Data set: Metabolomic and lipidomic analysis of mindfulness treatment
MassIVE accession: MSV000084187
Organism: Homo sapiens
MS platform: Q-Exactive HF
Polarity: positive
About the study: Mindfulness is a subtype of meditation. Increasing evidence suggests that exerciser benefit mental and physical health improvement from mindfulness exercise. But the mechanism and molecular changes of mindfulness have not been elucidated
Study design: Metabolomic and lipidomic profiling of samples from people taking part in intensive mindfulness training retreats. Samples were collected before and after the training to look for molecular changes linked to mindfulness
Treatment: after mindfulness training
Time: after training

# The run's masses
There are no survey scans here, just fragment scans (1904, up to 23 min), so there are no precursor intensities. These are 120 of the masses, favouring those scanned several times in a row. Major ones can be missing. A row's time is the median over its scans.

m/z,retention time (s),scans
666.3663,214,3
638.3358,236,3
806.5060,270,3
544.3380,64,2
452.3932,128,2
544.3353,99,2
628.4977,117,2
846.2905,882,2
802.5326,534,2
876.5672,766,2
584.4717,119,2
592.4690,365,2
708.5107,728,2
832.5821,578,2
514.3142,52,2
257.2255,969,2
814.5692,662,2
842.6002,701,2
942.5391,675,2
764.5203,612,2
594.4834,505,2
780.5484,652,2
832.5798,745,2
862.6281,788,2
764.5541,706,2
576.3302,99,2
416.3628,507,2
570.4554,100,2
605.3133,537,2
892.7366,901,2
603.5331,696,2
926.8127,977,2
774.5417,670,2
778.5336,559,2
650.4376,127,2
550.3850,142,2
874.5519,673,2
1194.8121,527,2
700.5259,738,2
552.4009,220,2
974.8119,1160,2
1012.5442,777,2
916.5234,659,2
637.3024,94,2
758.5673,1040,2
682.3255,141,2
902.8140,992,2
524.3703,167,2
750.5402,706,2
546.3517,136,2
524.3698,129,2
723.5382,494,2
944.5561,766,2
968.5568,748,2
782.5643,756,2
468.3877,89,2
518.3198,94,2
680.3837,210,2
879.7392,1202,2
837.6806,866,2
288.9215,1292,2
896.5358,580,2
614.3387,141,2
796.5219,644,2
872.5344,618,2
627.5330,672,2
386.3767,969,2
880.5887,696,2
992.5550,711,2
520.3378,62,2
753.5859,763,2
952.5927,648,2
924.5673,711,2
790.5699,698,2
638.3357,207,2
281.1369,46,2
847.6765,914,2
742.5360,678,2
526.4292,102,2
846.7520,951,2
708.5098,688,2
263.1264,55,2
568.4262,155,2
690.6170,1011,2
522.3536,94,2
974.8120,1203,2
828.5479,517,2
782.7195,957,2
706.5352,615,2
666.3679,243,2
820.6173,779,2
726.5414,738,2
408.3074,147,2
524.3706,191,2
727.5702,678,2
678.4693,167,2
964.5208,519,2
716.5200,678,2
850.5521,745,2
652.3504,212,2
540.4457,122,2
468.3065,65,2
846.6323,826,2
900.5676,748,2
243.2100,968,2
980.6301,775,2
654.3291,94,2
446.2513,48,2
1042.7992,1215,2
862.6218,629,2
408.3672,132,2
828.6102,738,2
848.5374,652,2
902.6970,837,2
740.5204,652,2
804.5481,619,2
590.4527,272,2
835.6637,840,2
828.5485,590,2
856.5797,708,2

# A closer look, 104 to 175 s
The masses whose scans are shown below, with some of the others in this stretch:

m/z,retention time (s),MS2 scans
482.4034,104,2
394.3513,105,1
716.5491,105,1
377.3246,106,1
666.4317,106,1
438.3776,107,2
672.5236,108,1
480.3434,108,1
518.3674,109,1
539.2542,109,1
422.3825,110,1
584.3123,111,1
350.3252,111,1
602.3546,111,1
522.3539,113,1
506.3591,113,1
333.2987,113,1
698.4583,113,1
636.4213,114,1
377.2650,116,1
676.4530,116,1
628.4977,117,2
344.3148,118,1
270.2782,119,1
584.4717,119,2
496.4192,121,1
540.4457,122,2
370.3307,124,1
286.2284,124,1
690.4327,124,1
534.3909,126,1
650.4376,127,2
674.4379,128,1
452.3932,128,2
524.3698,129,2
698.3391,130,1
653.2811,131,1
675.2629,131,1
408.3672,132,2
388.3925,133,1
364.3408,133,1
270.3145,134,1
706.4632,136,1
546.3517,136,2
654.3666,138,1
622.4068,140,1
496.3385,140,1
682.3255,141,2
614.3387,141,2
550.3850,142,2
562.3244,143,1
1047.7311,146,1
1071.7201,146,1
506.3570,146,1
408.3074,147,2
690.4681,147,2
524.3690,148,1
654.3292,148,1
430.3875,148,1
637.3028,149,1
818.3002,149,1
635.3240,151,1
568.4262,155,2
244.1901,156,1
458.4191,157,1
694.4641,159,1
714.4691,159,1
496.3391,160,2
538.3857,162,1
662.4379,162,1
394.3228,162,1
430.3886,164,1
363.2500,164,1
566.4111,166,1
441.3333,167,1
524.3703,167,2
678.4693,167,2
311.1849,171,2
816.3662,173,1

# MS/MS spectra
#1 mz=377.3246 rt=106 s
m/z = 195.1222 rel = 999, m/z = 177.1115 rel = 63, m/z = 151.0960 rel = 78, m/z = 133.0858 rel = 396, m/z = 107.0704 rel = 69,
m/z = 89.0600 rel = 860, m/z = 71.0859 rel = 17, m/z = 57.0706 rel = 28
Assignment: Likely formula C21H44O5 ([M+H]+, ion C21H45O5+). (p = 0.98).
Structure candidates for C21H44O5 [M+H]+, most likely first:
  2-[2-[2-(2-tridecoxyethoxy)ethoxy]ethoxy]ethanol, CCCCCCCCCCCCCOCCOCCOCCOCCO 0.46
  2-[2-[2-[2-(11-methyldodecoxy)ethoxy]ethoxy]ethoxy]ethanol, CC(C)CCCCCCCCCCOCCOCCOCCOCCO 0.03
  not listed 0.51

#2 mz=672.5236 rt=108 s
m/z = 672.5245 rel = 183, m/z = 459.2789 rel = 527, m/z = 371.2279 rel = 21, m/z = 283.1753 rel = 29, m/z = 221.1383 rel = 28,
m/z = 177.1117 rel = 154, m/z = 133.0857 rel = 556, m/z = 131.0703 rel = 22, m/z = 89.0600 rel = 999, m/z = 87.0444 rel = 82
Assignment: Likely formula C34H70O11 ([M+NH4]+, ion C34H74NO11+). (p = 0.93).
Structure candidates for C34H70O11 [M+NH4]+, most likely first:
  CCCCCCCCCCCCCCOCCOCCOCCOCCOCCOCCOCCOCCOCCOCCO 0.28
  CCCCCCCCCCCCC(C)OCCOCCOCCOCCOCCOCCOCCOCCOCCOCCO (in silico) 0.05
  not listed 0.67

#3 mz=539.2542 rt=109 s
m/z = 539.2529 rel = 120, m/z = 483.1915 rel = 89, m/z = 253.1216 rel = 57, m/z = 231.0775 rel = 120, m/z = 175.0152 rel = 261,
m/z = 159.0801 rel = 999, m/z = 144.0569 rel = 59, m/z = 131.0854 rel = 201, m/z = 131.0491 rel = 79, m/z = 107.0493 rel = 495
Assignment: By mass alone: 131.0854 C10H11+, 107.0493 C7H7O+. Tentative formulas, best first: C31H40O6P+, score 0.25. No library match.

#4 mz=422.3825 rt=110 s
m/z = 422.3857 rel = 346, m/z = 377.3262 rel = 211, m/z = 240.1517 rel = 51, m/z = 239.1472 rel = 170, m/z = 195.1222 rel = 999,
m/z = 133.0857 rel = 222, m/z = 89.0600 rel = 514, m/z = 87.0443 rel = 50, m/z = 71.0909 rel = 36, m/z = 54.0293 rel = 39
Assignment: Likely formula C23H48O5 ([M+NH4]+, ion C23H52NO5+). (p = 0.90).
Structure candidates for C23H48O5 [M+NH4]+, most likely first:
  2-[2-[2-(2-pentadecoxyethoxy)ethoxy]ethoxy]ethanol, CCCCCCCCCCCCCCCOCCOCCOCCOCCO 0.48
  not listed 0.52

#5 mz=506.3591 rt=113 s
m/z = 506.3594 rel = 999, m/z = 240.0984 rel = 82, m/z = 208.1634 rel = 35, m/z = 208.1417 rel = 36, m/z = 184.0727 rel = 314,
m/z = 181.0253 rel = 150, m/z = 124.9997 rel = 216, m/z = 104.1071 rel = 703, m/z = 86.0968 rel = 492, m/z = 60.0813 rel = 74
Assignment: [M+H]+ of LPC O-18:2, C26H52NO6P. (p = 0.92)

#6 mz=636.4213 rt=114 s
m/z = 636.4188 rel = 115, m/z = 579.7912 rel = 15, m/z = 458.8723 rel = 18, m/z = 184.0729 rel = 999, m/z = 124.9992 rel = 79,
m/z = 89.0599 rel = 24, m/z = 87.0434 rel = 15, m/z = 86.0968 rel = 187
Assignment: Composition C32H63NO9P+; not identified further. (p = 0.99)

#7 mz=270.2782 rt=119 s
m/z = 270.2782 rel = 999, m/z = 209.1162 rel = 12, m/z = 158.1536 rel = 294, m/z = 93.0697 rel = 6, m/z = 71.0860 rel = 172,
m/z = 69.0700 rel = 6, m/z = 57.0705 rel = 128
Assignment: Likely formula C17H35NO ([M+H]+, ion C17H36NO+). (p = 0.97).
Structure candidates for C17H35NO [M+H]+, most likely first:
  N,N-bis(2-ethylhexyl)formamide, CCCCC(CC)CN(C=O)CC(CC)CCCC 0.28
  N,N-dioctylformamide, CCCCCCCCN(C=O)CCCCCCCC 0.06
  N-octylnonanamide, CCCCCCCCNC(=O)CCCCCCCC 0.04
  not listed 0.62

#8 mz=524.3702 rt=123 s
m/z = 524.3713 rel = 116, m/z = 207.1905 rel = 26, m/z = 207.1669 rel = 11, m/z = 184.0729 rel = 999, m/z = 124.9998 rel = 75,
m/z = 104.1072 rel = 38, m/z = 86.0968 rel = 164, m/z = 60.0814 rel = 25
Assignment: Lipid: LPC 18:0 (C26H54NO7P, [M+H]+).

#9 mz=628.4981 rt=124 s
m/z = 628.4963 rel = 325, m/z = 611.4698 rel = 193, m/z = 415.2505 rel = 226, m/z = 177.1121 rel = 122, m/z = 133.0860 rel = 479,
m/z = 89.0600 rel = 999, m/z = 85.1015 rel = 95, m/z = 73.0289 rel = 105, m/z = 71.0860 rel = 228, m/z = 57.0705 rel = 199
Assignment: Likely formula C32H66O10 ([M+NH4]+, ion C32H70NO10+). (p = 0.95).
Structure candidates for C32H66O10 [M+NH4]+, most likely first:
  CCCCCCCCCCCCCCOCCOCCOCCOCCOCCOCCOCCOCCOCCO 0.50
  not listed 0.50

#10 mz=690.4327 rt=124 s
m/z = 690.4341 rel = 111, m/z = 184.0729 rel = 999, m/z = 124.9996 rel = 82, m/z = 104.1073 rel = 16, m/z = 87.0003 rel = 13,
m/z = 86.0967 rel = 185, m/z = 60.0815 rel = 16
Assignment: By mass alone: 86.0967 C5H12N+. Tentative formulas, best first: C35H65NO10P+, score 0.67; C37H65KNO8+, score 0.09. Top candidate: [M+H]+ of C35H64NO10P. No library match.

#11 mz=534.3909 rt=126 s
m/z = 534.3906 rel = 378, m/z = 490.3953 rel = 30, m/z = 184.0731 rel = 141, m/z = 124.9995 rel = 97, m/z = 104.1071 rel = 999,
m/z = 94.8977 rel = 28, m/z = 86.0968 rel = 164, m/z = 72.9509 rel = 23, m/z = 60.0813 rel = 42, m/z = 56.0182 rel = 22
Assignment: Composition C28H57NO6P+; not identified further. (p = 0.99)

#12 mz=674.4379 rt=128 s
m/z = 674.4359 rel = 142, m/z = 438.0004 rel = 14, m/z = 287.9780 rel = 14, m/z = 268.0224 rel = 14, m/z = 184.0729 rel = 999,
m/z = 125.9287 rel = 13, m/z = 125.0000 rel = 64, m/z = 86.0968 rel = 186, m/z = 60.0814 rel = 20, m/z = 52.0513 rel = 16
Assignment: Best ion formula, uncertain: C35H65NO9P+. (p = 0.90) Likely class: Glycerophospholipids.

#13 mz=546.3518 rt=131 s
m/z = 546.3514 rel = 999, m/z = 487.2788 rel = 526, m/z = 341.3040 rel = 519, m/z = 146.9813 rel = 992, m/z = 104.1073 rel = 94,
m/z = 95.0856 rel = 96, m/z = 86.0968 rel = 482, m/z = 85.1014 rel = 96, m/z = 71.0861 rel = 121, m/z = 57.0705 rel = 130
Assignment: Composition C26H54NNaO7P+; not identified further. (p = 1.00)

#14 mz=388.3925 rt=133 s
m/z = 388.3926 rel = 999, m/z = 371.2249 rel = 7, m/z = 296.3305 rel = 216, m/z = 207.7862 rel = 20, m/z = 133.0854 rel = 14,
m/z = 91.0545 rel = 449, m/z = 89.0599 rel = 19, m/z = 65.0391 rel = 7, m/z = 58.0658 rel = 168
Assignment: Composition C27H50N+; not identified further. (p = 1.00)

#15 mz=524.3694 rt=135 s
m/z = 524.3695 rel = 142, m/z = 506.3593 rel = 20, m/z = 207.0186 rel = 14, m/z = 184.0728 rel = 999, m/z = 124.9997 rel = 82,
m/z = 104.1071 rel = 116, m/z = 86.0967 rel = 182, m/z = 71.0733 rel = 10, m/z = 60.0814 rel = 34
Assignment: [M+H]+ of LPC 18:0, C26H54NO7P (rule-based lipid annotation).

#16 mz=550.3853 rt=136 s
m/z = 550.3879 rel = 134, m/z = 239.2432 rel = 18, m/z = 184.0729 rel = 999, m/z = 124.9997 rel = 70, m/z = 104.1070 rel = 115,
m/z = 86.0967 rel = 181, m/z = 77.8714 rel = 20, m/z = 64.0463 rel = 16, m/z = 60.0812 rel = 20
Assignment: Level 3: LPC 20:1 | C28H56NO7P | [M+H]+.

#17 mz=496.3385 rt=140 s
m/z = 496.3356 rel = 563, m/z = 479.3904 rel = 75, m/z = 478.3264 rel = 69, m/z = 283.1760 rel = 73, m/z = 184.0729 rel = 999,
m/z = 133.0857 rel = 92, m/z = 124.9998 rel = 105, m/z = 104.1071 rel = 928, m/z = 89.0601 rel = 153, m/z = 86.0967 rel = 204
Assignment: Level 3: LPC 16:0 | C24H50NO7P | [M+H]+.

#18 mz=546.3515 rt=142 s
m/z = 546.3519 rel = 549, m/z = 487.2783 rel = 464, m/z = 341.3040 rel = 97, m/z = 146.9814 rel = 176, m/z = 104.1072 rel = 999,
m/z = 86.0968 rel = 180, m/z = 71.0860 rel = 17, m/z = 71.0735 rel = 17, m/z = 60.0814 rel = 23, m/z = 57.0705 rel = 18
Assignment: Composition C26H54NNaO7P+; not identified further. (p = 1.00)

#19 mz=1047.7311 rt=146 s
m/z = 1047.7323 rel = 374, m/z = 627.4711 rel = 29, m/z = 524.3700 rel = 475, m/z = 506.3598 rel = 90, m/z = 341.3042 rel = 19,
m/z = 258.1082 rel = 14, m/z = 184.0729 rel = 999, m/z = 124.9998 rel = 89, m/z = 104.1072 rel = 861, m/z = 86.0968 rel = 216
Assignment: Composition C52H109N2O14P2+; not identified further. (p = 0.99) Likely class: Glycerophospholipids.

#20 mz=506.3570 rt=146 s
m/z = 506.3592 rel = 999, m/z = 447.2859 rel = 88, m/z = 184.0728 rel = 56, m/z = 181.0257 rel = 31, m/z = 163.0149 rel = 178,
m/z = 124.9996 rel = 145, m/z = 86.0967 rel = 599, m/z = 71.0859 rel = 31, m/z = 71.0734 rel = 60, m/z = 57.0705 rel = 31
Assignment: Composition C26H53NO6P+; not identified further. (p = 1.00) Likely class: Glycerophospholipids.

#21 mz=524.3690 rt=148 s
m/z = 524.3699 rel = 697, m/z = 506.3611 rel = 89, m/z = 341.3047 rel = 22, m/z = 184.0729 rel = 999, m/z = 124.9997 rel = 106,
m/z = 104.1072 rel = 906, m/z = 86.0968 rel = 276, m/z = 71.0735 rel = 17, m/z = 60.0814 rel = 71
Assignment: Lipid: LPC 18:0 (C26H54NO7P, [M+H]+).

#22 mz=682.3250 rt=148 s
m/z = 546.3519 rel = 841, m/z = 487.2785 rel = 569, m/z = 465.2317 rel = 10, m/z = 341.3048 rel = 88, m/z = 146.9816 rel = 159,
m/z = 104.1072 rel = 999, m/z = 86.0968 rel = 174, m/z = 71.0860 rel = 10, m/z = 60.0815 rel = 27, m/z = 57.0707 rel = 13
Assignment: By mass alone: 104.1072 C5H14NO+, 86.0968 C5H12N+. Possible markers: 104.1072 (choline). No formula scored well. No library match.

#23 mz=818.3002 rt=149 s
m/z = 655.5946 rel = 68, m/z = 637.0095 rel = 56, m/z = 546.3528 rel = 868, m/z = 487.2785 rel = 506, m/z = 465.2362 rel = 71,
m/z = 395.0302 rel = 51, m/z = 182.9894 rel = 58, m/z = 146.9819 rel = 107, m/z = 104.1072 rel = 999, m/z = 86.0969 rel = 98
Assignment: By mass alone: 104.1072 C5H14NO+, 86.0969 C5H12N+. Possible markers: 104.1072 (choline). No formula scored well. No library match.

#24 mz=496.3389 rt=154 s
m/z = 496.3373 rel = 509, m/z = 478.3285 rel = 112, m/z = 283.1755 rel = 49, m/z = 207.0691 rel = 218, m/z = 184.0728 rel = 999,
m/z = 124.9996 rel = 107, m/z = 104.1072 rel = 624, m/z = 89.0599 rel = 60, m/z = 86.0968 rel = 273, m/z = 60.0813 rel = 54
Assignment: lysophosphatidylcholine; LPC 16:0; C24H50NO7P; [M+H]+.

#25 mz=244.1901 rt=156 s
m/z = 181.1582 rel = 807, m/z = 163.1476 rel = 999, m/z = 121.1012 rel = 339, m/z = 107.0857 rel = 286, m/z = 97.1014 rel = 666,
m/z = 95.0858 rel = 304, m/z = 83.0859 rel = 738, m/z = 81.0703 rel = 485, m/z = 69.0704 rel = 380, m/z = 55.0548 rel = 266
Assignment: Composition C13H26NO3+; not identified further. (p = 1.00)

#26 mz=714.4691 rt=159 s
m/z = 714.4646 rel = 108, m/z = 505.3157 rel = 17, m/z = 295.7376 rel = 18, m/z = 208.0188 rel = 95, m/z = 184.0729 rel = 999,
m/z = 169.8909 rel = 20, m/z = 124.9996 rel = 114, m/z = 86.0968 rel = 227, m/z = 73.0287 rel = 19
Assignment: Composition C38H69NO9P+; not identified further. (p = 0.90)

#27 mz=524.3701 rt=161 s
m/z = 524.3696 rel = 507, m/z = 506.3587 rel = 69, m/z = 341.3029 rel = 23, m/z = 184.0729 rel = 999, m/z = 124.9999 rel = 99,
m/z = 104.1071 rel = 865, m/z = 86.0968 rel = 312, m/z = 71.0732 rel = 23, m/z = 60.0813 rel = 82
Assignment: Lipid: LPC 18:0 (C26H54NO7P, [M+H]+). The spectrum gives chain length, not branching or attachment site.

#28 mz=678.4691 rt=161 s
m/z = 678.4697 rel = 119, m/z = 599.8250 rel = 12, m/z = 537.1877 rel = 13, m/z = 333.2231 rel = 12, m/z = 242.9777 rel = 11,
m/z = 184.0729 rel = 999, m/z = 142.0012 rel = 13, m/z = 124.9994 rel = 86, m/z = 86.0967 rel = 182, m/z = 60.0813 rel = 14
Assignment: Composition C35H69NO9P+; not identified further. (p = 0.98)

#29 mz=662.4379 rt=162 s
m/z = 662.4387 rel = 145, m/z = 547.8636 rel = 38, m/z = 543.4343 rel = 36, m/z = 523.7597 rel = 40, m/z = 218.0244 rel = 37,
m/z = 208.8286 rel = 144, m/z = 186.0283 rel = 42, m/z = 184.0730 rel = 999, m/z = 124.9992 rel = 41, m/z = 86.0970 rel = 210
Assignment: Likely the lipid PS O-28:2 (C34H64NO9P, [M+H]+). (p = 0.71)

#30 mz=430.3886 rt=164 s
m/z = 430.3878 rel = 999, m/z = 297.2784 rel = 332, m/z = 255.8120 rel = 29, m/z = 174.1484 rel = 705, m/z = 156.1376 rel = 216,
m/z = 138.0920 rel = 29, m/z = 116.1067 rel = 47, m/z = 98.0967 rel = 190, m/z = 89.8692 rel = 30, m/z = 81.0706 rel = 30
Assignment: Likely formula C25H51NO4 ([M+H]+, ion C25H52NO4+). (p = 0.97).
Structure candidates for C25H51NO4 [M+H]+, most likely first:
  CCCCCCCCCCCCCCCC(=O)OC(C)CN(CC(C)O)CC(C)O (in silico) 0.17
  not listed 0.83

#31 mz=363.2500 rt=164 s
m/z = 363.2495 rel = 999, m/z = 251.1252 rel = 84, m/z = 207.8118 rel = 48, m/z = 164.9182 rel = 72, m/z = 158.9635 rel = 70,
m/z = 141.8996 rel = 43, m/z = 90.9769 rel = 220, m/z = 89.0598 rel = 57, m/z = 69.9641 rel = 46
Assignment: Composition C20H36NaO4+; not identified further. This scan alone may not settle the call.

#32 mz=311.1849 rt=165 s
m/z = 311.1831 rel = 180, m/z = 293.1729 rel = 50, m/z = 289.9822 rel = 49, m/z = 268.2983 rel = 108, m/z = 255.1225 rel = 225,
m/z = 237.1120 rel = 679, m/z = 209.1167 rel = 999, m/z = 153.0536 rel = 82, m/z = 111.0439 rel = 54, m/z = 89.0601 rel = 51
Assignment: Likely formula C17H26O5 ([M+H]+, ion C17H27O5+). (p = 0.82)

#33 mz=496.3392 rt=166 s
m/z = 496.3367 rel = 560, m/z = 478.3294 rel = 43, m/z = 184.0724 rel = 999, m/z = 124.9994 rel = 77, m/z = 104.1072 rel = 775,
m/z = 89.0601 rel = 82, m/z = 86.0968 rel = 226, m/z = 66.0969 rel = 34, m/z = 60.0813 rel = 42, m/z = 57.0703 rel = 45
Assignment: Fragments are those of a lysophosphatidylcholine. Mass fits LPC 16:0, C24H50NO7P, as [M+H]+.

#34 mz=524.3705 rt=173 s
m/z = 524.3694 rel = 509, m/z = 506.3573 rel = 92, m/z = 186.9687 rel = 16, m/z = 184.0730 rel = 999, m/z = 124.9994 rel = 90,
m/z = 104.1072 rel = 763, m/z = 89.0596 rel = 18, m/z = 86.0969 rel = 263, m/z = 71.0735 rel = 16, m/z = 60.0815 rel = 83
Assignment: Level 3: LPC 18:0 | C26H54NO7P | [M+H]+.

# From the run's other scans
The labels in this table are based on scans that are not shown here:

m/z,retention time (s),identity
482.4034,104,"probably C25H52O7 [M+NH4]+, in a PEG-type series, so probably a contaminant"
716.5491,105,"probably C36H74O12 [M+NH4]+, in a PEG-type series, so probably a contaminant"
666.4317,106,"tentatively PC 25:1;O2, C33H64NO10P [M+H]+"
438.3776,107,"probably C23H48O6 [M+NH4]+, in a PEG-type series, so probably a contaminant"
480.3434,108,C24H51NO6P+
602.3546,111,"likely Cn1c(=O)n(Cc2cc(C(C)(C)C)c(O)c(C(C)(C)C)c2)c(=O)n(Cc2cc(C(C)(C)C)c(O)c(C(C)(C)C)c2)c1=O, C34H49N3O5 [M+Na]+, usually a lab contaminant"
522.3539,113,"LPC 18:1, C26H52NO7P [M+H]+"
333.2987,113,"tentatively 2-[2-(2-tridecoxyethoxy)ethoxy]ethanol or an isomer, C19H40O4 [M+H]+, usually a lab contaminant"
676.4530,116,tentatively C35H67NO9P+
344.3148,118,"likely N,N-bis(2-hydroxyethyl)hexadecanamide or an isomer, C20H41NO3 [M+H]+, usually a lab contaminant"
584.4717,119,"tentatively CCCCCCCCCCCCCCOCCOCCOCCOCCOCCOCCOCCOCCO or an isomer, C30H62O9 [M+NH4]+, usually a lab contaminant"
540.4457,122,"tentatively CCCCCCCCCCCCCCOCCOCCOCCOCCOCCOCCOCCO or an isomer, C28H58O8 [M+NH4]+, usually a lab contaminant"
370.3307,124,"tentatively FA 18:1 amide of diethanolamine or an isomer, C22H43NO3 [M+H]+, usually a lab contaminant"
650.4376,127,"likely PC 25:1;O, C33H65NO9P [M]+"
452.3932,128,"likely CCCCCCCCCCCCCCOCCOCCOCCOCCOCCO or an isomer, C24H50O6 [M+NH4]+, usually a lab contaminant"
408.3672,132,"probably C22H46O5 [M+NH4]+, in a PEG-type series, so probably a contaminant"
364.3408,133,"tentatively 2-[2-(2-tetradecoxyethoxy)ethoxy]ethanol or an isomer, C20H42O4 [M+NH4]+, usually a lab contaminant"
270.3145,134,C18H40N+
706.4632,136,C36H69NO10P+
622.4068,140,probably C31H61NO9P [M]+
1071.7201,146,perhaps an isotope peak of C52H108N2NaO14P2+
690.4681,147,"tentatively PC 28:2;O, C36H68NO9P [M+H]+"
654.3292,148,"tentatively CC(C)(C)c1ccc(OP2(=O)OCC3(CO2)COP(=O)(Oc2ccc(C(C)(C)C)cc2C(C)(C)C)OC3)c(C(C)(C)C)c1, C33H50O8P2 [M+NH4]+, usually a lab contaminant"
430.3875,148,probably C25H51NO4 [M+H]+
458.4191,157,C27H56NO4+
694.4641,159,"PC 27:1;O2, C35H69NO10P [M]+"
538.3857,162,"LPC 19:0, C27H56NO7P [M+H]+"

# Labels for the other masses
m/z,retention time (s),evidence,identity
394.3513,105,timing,probably [M+NH4]+ of the molecule that gives 377.3246 (C21H44O5)
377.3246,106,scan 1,probably C21H44O5 [M+H]+
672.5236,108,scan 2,"probably C34H70O11 [M+NH4]+, in a PEG-type series, so probably a contaminant"
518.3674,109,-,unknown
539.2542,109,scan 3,unknown
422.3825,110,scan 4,probably C23H48O5 [M+NH4]+
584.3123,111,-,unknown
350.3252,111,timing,"probably [M+NH4]+ of the molecule that gives 333.2987 (tentatively 2-[2-(2-tridecoxyethoxy)ethoxy]ethanol or an isomer), usually a lab contaminant"
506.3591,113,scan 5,"LPC O-18:2, C26H52NO6P [M+H]+"
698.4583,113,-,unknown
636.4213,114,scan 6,C32H63NO9P+
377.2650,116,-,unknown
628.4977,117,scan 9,"probably C32H66O10 [M+NH4]+, in a PEG-type series, so probably a contaminant"
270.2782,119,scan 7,probably C17H35NO [M+H]+
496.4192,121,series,"probably a PEG-type polymer or detergent, in a series 44.026 Da apart in neutral mass"
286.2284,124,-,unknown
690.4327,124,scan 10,unknown
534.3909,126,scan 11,C28H57NO6P+
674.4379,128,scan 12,tentatively C35H65NO9P+
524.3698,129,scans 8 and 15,"LPC 18:0, C26H54NO7P [M+H]+"
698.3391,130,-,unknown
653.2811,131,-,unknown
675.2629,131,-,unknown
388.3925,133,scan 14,C27H50N+
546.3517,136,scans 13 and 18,C26H54NNaO7P+
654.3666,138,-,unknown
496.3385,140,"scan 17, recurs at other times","LPC 16:0, C24H50NO7P [M+H]+ (perhaps background, or a peak's tail)"
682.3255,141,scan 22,unknown
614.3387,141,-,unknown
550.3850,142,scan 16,"LPC 20:1, C28H56NO7P [M+H]+"
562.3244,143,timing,probably [M+K]+ of the molecule that gives 524.3690 (LPC 18:0)
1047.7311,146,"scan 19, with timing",probably [2M+H]+ of the molecule that gives 524.3690 (LPC 18:0)
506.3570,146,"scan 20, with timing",probably [M+H-H2O]+ of the molecule that gives 524.3690 (LPC 18:0)
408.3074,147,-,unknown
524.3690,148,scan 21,"LPC 18:0, C26H54NO7P [M+H]+"
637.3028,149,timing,"probably [M+H]+ of the molecule that gives 654.3292 (C33H50O8P2), usually a lab contaminant"
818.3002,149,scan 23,unknown
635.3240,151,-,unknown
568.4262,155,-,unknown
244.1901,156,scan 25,C13H26NO3+
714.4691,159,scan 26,C38H69NO9P+
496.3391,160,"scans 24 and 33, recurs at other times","LPC 16:0, C24H50NO7P [M+H]+ (perhaps background, or a peak's tail)"
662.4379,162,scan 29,"likely PS O-28:2, C34H64NO9P [M+H]+"
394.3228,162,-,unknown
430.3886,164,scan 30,probably C25H51NO4 [M+H]+
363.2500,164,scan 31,probably C20H36NaO4+
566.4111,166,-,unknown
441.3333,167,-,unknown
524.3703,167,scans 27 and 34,"LPC 18:0, C26H54NO7P [M+H]+"
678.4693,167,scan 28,C35H69NO9P+
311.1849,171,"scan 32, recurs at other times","probably C17H26O5 [M+H]+ (perhaps background, or a peak's tail)"
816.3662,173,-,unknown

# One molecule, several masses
- At 106 s, 2 masses probably come from one molecule, C21H44O5: 377.3246 [M+H]+ and 394.3513 [M+NH4]+.
- At 113 s, 2 masses probably come from one molecule, tentatively 2-[2-(2-tridecoxyethoxy)ethoxy]ethanol or an isomer (C19H40O4), usually a lab contaminant: 333.2987 [M+H]+ and 350.3252 [M+NH4]+.
- At 148 s, 4 masses probably come from one molecule, LPC 18:0 (C26H54NO7P): 524.3690 [M+H]+, 562.3244 [M+K]+, 506.3570 [M+H-H2O]+ and 1047.7311 [2M+H]+.
- At 148 s, 2 masses probably come from one molecule, tentatively CC(C)(C)c1ccc(OP2(=O)OCC3(CO2)COP(=O)(Oc2ccc(C(C)(C)C)cc2C(C)(C)C)OC3)c(C(C)(C)C)c1 (C33H50O8P2), usually a lab contaminant: 654.3292 [M+NH4]+ and 637.3028 [M+H]+.